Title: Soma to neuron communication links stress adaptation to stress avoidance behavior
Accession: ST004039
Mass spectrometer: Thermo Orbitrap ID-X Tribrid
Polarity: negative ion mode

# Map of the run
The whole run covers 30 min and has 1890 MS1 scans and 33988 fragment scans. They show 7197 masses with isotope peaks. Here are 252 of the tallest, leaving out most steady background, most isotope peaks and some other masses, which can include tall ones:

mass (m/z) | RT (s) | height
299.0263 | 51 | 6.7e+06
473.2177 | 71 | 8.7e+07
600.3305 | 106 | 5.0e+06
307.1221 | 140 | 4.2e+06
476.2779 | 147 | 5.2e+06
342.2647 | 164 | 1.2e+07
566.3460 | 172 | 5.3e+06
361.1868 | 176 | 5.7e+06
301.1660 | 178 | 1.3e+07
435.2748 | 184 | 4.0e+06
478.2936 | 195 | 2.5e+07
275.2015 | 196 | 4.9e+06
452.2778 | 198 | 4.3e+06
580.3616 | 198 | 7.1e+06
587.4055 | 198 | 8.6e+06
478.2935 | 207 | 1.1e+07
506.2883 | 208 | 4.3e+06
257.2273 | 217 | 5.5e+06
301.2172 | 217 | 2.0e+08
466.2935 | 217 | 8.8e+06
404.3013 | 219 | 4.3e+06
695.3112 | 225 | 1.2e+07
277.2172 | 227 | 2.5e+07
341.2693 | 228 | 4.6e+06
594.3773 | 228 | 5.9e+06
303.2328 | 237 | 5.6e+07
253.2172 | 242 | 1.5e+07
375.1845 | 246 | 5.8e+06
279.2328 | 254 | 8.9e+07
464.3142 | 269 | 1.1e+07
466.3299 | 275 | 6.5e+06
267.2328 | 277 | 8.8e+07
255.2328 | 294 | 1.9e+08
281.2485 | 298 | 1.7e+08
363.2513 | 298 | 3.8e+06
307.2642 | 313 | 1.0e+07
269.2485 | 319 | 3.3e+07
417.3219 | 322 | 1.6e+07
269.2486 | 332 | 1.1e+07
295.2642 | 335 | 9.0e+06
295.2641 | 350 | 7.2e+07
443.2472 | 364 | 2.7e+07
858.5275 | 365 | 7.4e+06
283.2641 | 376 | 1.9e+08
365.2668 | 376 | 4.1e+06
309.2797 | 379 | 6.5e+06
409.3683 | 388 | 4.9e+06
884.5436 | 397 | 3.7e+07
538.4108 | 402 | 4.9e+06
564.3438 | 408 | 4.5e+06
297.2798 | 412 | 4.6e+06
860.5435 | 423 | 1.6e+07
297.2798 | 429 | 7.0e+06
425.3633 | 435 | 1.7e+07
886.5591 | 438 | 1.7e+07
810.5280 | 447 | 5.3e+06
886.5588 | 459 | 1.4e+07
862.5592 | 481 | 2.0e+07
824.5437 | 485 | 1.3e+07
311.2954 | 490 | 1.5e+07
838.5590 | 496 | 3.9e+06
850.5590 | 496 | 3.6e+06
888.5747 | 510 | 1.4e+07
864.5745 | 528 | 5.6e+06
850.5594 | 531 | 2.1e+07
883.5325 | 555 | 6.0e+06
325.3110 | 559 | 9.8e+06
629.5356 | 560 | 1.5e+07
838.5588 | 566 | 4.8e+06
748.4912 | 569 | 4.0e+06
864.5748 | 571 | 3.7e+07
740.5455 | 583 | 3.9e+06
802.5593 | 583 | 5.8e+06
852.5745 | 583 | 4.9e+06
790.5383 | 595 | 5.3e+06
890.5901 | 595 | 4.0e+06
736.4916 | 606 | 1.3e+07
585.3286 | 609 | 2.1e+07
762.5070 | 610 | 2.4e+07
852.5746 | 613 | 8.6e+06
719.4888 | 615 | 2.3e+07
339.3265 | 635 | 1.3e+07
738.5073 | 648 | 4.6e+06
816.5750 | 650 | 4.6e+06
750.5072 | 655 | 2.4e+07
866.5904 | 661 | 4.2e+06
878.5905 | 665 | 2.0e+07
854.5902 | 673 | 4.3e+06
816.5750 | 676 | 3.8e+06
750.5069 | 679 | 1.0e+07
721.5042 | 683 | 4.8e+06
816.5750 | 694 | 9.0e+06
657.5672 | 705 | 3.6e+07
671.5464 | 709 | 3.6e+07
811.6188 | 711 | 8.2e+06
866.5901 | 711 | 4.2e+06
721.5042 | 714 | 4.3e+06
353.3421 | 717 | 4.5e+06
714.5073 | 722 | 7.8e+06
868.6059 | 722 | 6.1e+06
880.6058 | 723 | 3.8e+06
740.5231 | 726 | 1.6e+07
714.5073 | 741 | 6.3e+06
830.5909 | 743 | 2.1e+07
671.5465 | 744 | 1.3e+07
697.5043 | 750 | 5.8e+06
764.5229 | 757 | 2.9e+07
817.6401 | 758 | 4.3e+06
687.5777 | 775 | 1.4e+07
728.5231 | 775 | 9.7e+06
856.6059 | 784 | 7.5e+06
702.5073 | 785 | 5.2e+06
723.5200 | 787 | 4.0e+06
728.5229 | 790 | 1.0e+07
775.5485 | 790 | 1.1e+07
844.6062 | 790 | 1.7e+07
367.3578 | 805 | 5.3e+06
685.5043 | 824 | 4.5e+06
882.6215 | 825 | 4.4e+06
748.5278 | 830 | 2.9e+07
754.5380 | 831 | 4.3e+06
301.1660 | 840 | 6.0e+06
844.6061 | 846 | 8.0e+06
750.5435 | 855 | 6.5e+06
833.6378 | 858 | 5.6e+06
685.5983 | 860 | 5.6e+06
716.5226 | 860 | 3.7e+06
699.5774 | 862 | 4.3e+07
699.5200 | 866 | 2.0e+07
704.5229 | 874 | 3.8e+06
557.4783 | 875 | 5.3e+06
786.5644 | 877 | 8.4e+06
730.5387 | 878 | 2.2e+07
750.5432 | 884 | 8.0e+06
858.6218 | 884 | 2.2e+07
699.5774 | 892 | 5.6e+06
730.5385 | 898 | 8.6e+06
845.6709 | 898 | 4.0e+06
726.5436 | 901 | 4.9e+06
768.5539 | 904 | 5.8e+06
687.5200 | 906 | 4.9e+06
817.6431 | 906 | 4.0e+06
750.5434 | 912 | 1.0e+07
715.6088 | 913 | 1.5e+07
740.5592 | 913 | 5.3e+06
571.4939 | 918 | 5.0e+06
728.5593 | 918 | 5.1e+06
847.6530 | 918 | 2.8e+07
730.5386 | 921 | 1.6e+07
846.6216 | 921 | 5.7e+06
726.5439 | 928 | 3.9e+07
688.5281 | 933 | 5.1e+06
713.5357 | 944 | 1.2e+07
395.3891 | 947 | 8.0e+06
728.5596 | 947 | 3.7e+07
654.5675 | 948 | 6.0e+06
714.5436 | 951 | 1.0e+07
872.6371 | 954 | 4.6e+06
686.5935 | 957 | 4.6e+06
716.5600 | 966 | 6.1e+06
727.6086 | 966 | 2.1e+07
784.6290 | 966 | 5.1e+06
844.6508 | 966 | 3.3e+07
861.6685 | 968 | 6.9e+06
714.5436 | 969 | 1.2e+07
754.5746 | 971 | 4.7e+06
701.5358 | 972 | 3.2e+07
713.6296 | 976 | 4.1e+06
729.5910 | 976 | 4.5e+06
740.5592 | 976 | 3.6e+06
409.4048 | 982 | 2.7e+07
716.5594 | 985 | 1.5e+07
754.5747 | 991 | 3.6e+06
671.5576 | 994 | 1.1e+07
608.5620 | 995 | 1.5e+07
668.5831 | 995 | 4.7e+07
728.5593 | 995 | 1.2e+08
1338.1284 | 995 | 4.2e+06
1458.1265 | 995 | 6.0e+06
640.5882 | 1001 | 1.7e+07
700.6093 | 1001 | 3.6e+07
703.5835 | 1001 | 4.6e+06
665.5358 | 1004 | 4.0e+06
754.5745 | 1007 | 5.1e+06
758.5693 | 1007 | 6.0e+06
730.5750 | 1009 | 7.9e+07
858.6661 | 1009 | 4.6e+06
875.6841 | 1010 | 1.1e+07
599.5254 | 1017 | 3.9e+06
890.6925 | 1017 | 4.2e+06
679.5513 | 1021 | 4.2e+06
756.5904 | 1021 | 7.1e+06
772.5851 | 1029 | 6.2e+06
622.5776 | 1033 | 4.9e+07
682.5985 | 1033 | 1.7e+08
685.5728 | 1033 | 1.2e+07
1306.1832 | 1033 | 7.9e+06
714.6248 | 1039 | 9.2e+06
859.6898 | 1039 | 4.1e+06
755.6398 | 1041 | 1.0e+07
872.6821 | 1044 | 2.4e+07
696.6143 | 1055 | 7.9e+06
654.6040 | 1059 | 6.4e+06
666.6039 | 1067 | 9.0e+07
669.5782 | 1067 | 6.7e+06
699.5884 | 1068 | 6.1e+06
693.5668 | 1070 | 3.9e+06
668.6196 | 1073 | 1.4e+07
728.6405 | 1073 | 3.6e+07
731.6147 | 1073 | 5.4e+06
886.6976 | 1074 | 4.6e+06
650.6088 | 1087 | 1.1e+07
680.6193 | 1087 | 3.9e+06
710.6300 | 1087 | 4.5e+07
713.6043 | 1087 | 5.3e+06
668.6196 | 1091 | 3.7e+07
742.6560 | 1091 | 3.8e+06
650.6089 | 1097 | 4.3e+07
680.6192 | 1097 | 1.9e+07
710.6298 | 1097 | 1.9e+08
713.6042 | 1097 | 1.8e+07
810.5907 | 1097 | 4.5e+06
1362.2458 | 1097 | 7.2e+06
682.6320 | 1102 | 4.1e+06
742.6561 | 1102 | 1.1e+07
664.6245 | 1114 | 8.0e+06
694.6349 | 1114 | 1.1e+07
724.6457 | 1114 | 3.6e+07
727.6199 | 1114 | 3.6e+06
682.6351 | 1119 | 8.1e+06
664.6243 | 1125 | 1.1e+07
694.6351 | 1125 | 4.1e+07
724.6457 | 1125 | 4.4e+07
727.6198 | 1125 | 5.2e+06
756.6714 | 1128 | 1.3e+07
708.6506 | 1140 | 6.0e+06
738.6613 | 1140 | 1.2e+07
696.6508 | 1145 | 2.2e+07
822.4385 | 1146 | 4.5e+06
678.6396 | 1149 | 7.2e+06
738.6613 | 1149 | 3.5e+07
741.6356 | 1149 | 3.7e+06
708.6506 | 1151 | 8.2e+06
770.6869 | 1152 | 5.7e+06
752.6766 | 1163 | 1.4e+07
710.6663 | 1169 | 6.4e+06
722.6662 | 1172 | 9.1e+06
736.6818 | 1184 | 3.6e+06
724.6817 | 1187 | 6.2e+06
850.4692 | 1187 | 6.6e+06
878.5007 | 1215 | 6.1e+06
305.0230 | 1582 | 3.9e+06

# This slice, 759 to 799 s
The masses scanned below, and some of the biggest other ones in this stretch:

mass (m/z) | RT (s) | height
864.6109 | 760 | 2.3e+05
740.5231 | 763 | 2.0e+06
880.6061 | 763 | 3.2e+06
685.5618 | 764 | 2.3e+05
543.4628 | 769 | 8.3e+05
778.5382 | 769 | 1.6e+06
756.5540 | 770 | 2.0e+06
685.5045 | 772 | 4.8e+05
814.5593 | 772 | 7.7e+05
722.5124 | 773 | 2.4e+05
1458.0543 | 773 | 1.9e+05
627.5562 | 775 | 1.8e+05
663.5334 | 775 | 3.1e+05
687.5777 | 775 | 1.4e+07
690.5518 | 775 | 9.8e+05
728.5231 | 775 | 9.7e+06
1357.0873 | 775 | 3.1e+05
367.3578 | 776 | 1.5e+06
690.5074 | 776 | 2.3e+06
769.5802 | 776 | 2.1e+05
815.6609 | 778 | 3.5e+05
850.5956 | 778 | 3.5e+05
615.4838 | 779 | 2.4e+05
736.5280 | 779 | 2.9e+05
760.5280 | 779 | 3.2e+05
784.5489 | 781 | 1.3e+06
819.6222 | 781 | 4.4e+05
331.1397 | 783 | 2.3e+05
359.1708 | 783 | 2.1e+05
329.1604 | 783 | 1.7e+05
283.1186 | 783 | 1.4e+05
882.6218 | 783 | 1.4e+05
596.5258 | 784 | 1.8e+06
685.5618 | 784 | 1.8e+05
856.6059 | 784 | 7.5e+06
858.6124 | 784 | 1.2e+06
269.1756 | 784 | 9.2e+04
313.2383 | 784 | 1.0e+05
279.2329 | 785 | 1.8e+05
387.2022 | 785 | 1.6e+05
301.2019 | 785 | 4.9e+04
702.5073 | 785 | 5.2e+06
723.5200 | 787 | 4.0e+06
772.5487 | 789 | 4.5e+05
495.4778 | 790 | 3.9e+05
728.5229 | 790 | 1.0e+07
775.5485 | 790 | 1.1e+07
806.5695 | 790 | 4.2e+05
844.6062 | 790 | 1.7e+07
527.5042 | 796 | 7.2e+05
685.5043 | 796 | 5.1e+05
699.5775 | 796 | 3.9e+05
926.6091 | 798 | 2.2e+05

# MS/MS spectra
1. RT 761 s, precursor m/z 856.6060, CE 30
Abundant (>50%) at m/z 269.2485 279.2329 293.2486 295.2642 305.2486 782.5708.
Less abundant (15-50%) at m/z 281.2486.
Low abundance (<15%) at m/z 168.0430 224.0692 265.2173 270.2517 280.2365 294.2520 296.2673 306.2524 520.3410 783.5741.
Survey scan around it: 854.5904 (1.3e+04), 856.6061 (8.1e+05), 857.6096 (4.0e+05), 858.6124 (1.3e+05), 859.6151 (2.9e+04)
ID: Level 3: PC 37:3 | C45H84NO8P | [M+CH3COO]-.
Peak assignments:
  m/z 168.0430 C4H11NO4P-
  m/z 224.0692 C7H15NO5P-
  m/z 265.2173 C17H29O2-
  m/z 269.2485 C17H33O2-
  m/z 279.2329 C18H31O2-
  m/z 281.2486 C18H33O2-
  m/z 293.2486 C19H33O2-
  m/z 295.2642 C19H35O2-
  m/z 305.2486 C20H33O2-
  m/z 520.3410 C26H51NO7P-
  m/z 782.5708 C44H81NO8P- loss of C3H6O2

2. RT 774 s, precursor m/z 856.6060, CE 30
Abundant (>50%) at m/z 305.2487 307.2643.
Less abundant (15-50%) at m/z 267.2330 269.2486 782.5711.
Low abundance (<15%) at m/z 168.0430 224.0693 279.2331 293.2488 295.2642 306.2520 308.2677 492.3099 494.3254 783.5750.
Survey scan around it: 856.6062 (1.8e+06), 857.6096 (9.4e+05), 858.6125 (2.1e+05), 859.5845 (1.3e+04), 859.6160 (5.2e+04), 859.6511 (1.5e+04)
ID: PC 37:3, C45H84NO8P, [M+CH3COO]-; phosphatidylcholine by its class-specific fragments.
Peak assignments:
  m/z 168.0430 C4H11NO4P-
  m/z 224.0693 C7H15NO5P-
  m/z 267.2330 C17H31O2-
  m/z 269.2486 C17H33O2-
  m/z 279.2331 C18H31O2-
  m/z 293.2488 C19H33O2-
  m/z 295.2642 C19H35O2-
  m/z 305.2487 C20H33O2-
  m/z 307.2643 C20H35O2-
  m/z 492.3099 C24H47NO7P-
  m/z 494.3254 C24H49NO7P-
  m/z 782.5711 C44H81NO8P- loss of C3H6O2

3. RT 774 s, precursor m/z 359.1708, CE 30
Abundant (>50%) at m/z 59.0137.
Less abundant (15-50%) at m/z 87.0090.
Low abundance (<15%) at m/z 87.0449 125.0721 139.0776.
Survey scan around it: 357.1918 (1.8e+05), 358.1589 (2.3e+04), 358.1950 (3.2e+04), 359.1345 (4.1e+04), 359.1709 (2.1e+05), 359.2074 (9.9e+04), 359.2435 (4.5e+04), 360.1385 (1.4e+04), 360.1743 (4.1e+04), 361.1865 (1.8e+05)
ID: Composition C17H27O8-; not identified further.
Peak assignments:
  m/z 59.0137 C2H3O2-
  m/z 87.0090 C3H3O3-
  m/z 87.0449 C4H7O2-

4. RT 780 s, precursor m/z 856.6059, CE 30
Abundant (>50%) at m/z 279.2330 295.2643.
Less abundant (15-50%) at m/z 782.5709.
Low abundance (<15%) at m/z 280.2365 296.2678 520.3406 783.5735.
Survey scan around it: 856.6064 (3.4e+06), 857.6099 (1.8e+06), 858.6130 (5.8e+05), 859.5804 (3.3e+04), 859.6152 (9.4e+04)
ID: Fragments are those of a phosphatidylcholine. Mass fits PC 18:2_19:1, C45H84NO8P, as [M+CH3COO]-.
Peak assignments:
  m/z 279.2330 C18H31O2-
  m/z 295.2643 C19H35O2-
  m/z 520.3406 C26H51NO7P-
  m/z 782.5709 C44H81NO8P- loss of C3H6O2

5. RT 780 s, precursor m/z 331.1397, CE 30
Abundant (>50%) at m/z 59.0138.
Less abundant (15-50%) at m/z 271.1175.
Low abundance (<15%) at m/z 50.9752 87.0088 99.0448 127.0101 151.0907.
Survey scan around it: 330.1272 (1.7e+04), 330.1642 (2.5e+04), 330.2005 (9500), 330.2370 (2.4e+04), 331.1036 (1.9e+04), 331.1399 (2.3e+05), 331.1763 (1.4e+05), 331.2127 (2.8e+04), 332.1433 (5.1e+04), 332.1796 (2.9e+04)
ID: Composition C15H23O8-; not identified further.
Peak assignments:
  m/z 59.0138 C2H3O2-
  m/z 87.0088 C3H3O3-
  m/z 99.0448 C5H7O2-

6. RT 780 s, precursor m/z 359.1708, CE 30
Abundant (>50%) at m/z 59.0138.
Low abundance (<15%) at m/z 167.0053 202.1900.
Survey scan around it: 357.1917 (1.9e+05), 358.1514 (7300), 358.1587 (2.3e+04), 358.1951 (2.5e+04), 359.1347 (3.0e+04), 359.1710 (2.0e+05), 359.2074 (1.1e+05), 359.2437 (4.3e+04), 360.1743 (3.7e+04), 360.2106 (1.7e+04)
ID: Tentative composition C17H27O8-.
Peak assignments:
  m/z 59.0138 C2H3O2-

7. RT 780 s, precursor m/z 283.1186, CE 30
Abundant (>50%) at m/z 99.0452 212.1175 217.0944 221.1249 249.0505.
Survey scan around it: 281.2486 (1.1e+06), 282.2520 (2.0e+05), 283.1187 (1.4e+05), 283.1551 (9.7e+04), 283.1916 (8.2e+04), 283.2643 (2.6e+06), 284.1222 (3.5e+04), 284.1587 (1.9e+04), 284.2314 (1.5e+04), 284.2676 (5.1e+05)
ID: Tentative composition C14H19O6-. A better scan would help confirm this. The spectrum may be mixed.

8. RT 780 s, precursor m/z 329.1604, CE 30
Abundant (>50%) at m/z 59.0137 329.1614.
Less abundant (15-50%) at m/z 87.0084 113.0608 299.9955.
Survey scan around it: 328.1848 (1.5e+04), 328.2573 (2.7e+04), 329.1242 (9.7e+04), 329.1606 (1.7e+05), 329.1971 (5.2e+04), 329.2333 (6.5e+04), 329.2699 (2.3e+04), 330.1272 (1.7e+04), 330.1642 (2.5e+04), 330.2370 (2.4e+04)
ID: Tentative composition C16H25O7-. A better scan would help confirm this. The spectrum may be mixed.
Peak assignments:
  m/z 59.0137 C2H3O2-
  m/z 87.0084 C3H3O3-
  m/z 113.0608 C6H9O2-
  m/z 329.1614 C16H25O7- precursor

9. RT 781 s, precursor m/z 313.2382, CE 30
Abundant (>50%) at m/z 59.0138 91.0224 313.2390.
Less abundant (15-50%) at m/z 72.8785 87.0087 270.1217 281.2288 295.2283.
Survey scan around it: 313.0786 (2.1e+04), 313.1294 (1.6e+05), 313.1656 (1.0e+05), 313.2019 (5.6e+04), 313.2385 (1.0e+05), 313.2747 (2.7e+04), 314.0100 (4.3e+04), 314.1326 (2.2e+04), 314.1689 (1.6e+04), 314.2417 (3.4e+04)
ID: Tentative composition C18H33O4-. A better scan would help confirm this. The spectrum may be mixed.
Peak assignments:
  m/z 59.0138 C2H3O2-
  m/z 87.0087 C3H3O3-
  m/z 295.2283 C18H31O3- loss of H2O
  m/z 313.2390 C18H33O4- precursor

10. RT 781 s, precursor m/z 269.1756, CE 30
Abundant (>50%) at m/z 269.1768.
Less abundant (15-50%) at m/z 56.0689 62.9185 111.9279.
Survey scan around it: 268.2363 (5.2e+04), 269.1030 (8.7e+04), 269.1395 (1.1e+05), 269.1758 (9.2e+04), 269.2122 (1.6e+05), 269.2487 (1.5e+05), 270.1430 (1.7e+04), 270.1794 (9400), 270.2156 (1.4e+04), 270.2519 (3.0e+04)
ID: Tentative composition C15H25O4-. A better scan would help confirm this. The spectrum may be mixed.

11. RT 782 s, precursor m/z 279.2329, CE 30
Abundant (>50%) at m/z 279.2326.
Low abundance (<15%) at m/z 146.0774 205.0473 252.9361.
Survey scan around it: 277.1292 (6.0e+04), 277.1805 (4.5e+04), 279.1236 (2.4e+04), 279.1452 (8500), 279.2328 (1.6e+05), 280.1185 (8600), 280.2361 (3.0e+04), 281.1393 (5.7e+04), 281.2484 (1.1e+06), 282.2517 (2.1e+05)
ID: Composition C18H31O2-; not identified further. May be an in-source fragment.

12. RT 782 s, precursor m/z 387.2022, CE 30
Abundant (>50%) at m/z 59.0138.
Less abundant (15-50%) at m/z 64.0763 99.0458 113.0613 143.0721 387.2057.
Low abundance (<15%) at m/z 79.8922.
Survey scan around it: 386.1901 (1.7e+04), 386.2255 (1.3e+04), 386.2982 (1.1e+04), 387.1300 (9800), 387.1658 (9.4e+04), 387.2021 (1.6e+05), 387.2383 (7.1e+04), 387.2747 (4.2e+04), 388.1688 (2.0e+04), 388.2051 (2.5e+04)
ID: Composition C19H31O8-; not identified further.
Peak assignments:
  m/z 59.0138 C2H3O2-
  m/z 99.0458 C5H7O2-
  m/z 113.0613 C6H9O2-
  m/z 143.0721 C7H11O3-
  m/z 387.2057 C19H31O8- precursor

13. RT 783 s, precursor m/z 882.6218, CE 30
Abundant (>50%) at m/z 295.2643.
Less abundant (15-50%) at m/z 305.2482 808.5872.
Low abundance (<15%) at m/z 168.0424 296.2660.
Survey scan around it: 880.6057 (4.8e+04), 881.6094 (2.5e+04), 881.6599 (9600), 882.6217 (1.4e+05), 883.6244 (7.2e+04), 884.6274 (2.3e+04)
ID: [M+CH3COO]- of PC 19:1_20:3, C47H86NO8P (rule-based lipid annotation).
Peak assignments:
  m/z 168.0424 C4H11NO4P-
  m/z 295.2643 C19H35O2-
  m/z 305.2482 C20H33O2-
  m/z 808.5872 C46H83NO8P- loss of C3H6O2

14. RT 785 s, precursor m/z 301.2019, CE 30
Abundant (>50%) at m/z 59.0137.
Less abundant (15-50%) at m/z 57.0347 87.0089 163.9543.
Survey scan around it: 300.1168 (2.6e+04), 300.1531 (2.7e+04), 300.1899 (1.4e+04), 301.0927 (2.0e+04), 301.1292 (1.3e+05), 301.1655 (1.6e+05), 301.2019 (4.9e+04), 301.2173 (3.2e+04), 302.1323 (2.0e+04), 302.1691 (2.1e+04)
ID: Tentative composition C16H29O5-. The spectrum may be mixed.
Peak assignments:
  m/z 57.0347 C3H5O-
  m/z 59.0137 C2H3O2-
  m/z 87.0089 C3H3O3-

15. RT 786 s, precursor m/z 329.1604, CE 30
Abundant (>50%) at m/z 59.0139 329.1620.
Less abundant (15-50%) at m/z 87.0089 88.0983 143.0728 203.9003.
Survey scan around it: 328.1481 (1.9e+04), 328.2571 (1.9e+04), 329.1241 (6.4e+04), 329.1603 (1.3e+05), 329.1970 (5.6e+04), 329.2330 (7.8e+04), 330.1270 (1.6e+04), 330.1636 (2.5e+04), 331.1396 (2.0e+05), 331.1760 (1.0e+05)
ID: Tentative composition C16H25O7-. The spectrum may be mixed.
Peak assignments:
  m/z 59.0139 C2H3O2-
  m/z 87.0089 C3H3O3-
  m/z 329.1620 C16H25O7- precursor

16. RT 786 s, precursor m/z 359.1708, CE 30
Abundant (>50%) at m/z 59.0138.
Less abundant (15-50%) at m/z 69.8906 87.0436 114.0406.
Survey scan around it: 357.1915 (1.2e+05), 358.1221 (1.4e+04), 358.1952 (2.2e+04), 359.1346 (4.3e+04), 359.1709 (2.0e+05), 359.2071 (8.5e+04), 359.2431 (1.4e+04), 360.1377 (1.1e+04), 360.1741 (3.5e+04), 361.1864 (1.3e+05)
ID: Tentative composition C17H27O8-.
Peak assignments:
  m/z 59.0138 C2H3O2-

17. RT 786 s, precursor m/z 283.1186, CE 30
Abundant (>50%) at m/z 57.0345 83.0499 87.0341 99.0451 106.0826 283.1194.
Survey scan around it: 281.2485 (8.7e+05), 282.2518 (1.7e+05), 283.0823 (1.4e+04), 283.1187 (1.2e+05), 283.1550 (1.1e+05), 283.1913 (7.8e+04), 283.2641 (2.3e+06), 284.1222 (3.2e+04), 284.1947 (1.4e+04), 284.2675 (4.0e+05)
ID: Tentative composition C14H19O6-. A better scan would help confirm this. The spectrum may be mixed.
Peak assignments:
  m/z 57.0345 C3H5O-
  m/z 83.0499 C5H7O-
  m/z 99.0451 C5H7O2-
  m/z 283.1194 C14H19O6- precursor

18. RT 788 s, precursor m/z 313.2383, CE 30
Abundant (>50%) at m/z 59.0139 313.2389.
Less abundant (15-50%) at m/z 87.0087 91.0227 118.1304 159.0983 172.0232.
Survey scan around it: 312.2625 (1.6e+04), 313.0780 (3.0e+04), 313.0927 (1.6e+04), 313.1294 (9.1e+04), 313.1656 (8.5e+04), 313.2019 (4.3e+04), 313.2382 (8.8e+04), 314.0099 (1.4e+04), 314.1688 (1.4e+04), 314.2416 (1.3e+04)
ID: Composition C18H33O4-; not identified further. A better scan would help confirm this. The spectrum may be mixed.
Peak assignments:
  m/z 59.0139 C2H3O2-
  m/z 87.0087 C3H3O3-
  m/z 313.2389 C18H33O4- precursor

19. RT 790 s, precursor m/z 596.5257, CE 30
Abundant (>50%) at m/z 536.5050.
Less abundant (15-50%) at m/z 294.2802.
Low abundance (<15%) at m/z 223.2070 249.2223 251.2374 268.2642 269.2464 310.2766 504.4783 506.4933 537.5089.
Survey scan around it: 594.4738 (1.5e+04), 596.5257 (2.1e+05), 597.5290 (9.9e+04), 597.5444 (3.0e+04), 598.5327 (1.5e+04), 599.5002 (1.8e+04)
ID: Likely formula C34H67NO3 ([M+CH3COO]-, ion C36H70NO5-).
Peak assignments:
  m/z 223.2070 C15H27O-
  m/z 249.2223 C17H29O-
  m/z 251.2374 C17H31O-
  m/z 268.2642 C17H34NO-
  m/z 294.2802 C19H36NO-
  m/z 504.4783 C33H62NO2- loss of C3H8O3
  m/z 506.4933 C33H64NO2- loss of C3H6O3
  m/z 536.5050 C34H66NO3- loss of C2H4O2

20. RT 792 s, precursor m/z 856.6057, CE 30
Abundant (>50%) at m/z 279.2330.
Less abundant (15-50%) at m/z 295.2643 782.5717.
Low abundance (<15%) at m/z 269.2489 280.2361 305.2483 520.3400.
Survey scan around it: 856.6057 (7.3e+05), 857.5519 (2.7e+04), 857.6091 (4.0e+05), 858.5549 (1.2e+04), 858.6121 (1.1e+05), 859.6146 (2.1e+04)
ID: PC 18:2_19:1, C45H84NO8P, [M+CH3COO]-; phosphatidylcholine by its class-specific fragments. Double-bond positions are not determined.
Peak assignments:
  m/z 269.2489 C17H33O2-
  m/z 279.2330 C18H31O2-
  m/z 295.2643 C19H35O2-
  m/z 305.2483 C20H33O2-
  m/z 520.3400 C26H51NO7P-
  m/z 782.5717 C44H81NO8P- loss of C3H6O2

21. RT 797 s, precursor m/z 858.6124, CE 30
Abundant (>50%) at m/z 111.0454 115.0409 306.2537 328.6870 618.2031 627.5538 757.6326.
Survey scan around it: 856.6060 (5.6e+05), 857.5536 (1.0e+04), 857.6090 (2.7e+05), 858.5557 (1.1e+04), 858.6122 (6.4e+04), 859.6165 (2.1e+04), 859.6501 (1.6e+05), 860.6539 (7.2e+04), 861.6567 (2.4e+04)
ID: Tentative composition C47H87NO10P-. What was isolated is the M+2 isotope of that ion.

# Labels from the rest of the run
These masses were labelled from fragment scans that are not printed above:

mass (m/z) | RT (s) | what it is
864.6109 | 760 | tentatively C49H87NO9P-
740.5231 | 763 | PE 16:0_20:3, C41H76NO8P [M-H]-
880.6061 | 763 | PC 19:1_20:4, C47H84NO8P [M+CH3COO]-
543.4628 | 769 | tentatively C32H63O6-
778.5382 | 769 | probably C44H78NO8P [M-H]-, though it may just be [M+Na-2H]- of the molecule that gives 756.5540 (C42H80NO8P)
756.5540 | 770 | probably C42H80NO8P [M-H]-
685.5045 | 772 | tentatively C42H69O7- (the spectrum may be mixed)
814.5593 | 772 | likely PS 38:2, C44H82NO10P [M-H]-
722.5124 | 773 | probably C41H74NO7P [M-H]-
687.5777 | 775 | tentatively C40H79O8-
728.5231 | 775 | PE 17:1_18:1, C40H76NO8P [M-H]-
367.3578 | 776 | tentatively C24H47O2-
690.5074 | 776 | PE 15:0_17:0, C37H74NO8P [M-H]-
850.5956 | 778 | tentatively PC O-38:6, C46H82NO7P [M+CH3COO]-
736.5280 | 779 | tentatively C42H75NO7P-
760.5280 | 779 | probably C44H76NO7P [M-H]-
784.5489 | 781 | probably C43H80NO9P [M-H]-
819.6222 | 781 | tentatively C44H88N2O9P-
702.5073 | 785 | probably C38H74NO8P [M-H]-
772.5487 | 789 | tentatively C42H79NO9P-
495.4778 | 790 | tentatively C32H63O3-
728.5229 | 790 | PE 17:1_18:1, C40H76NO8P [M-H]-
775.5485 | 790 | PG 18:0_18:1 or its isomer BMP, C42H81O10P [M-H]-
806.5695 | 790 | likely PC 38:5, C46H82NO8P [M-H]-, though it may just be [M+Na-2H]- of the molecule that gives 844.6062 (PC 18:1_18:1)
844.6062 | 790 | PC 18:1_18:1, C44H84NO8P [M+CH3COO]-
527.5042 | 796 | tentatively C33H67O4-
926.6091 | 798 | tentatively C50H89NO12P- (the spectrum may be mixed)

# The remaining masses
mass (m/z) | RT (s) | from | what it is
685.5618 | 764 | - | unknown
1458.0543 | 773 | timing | probably [2M-H]- of the molecule that gives 728.5231 (PE 17:1_18:1)
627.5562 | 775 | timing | probably [M-H]- of the molecule that gives 687.5777 (tentatively C38H76O6)
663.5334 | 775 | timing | probably [M+Cl]- of the molecule that gives 687.5777 (tentatively C38H76O6)
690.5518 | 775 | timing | probably [M+NO3]- of the molecule that gives 687.5777 (tentatively C38H76O6)
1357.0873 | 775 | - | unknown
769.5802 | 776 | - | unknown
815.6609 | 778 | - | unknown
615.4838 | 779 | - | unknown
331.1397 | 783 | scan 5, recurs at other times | C15H23O8- (perhaps background, or a peak's tail)
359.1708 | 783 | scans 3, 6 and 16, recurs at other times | C17H27O8- (perhaps background, or a peak's tail)
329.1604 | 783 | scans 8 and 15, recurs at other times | tentatively C16H25O7- (the spectrum may be mixed) (perhaps background, or a peak's tail)
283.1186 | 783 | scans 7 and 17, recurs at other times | tentatively C14H19O6- (the spectrum may be mixed) (perhaps background, or a peak's tail)
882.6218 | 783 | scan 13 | PC 19:1_20:3, C47H86NO8P [M+CH3COO]-
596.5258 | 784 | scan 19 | probably C34H67NO3 [M+CH3COO]-
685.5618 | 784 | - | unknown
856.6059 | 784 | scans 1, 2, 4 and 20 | PC 37:3, C45H84NO8P [M+CH3COO]-
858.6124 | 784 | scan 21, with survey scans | probably an isotope peak of 856.6059
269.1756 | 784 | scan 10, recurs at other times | tentatively C15H25O4- (the spectrum may be mixed) (perhaps background, or a peak's tail)
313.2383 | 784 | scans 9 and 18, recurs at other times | tentatively C18H33O4- (the spectrum may be mixed) (perhaps background, or a peak's tail)
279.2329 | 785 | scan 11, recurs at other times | probably C18H31O2- (perhaps background, or a peak's tail)
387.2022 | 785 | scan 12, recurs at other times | C19H31O8- (perhaps background, or a peak's tail)
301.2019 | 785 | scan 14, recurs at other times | tentatively C16H29O5- (the spectrum may be mixed) (perhaps background, or a peak's tail)
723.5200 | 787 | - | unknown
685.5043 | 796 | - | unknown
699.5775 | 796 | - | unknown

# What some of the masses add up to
- At 775 s, 2 masses probably come from one molecule, PE 17:1_18:1 (C40H76NO8P): 728.5231 [M-H]- and 1458.0543 [2M-H]-.
- At 775 s, 4 masses probably come from one molecule, C38H76O6: 687.5777 [M+CH3COO]-, 627.5562 [M-H]-, 663.5334 [M+Cl]- and 690.5518 [M+NO3]-.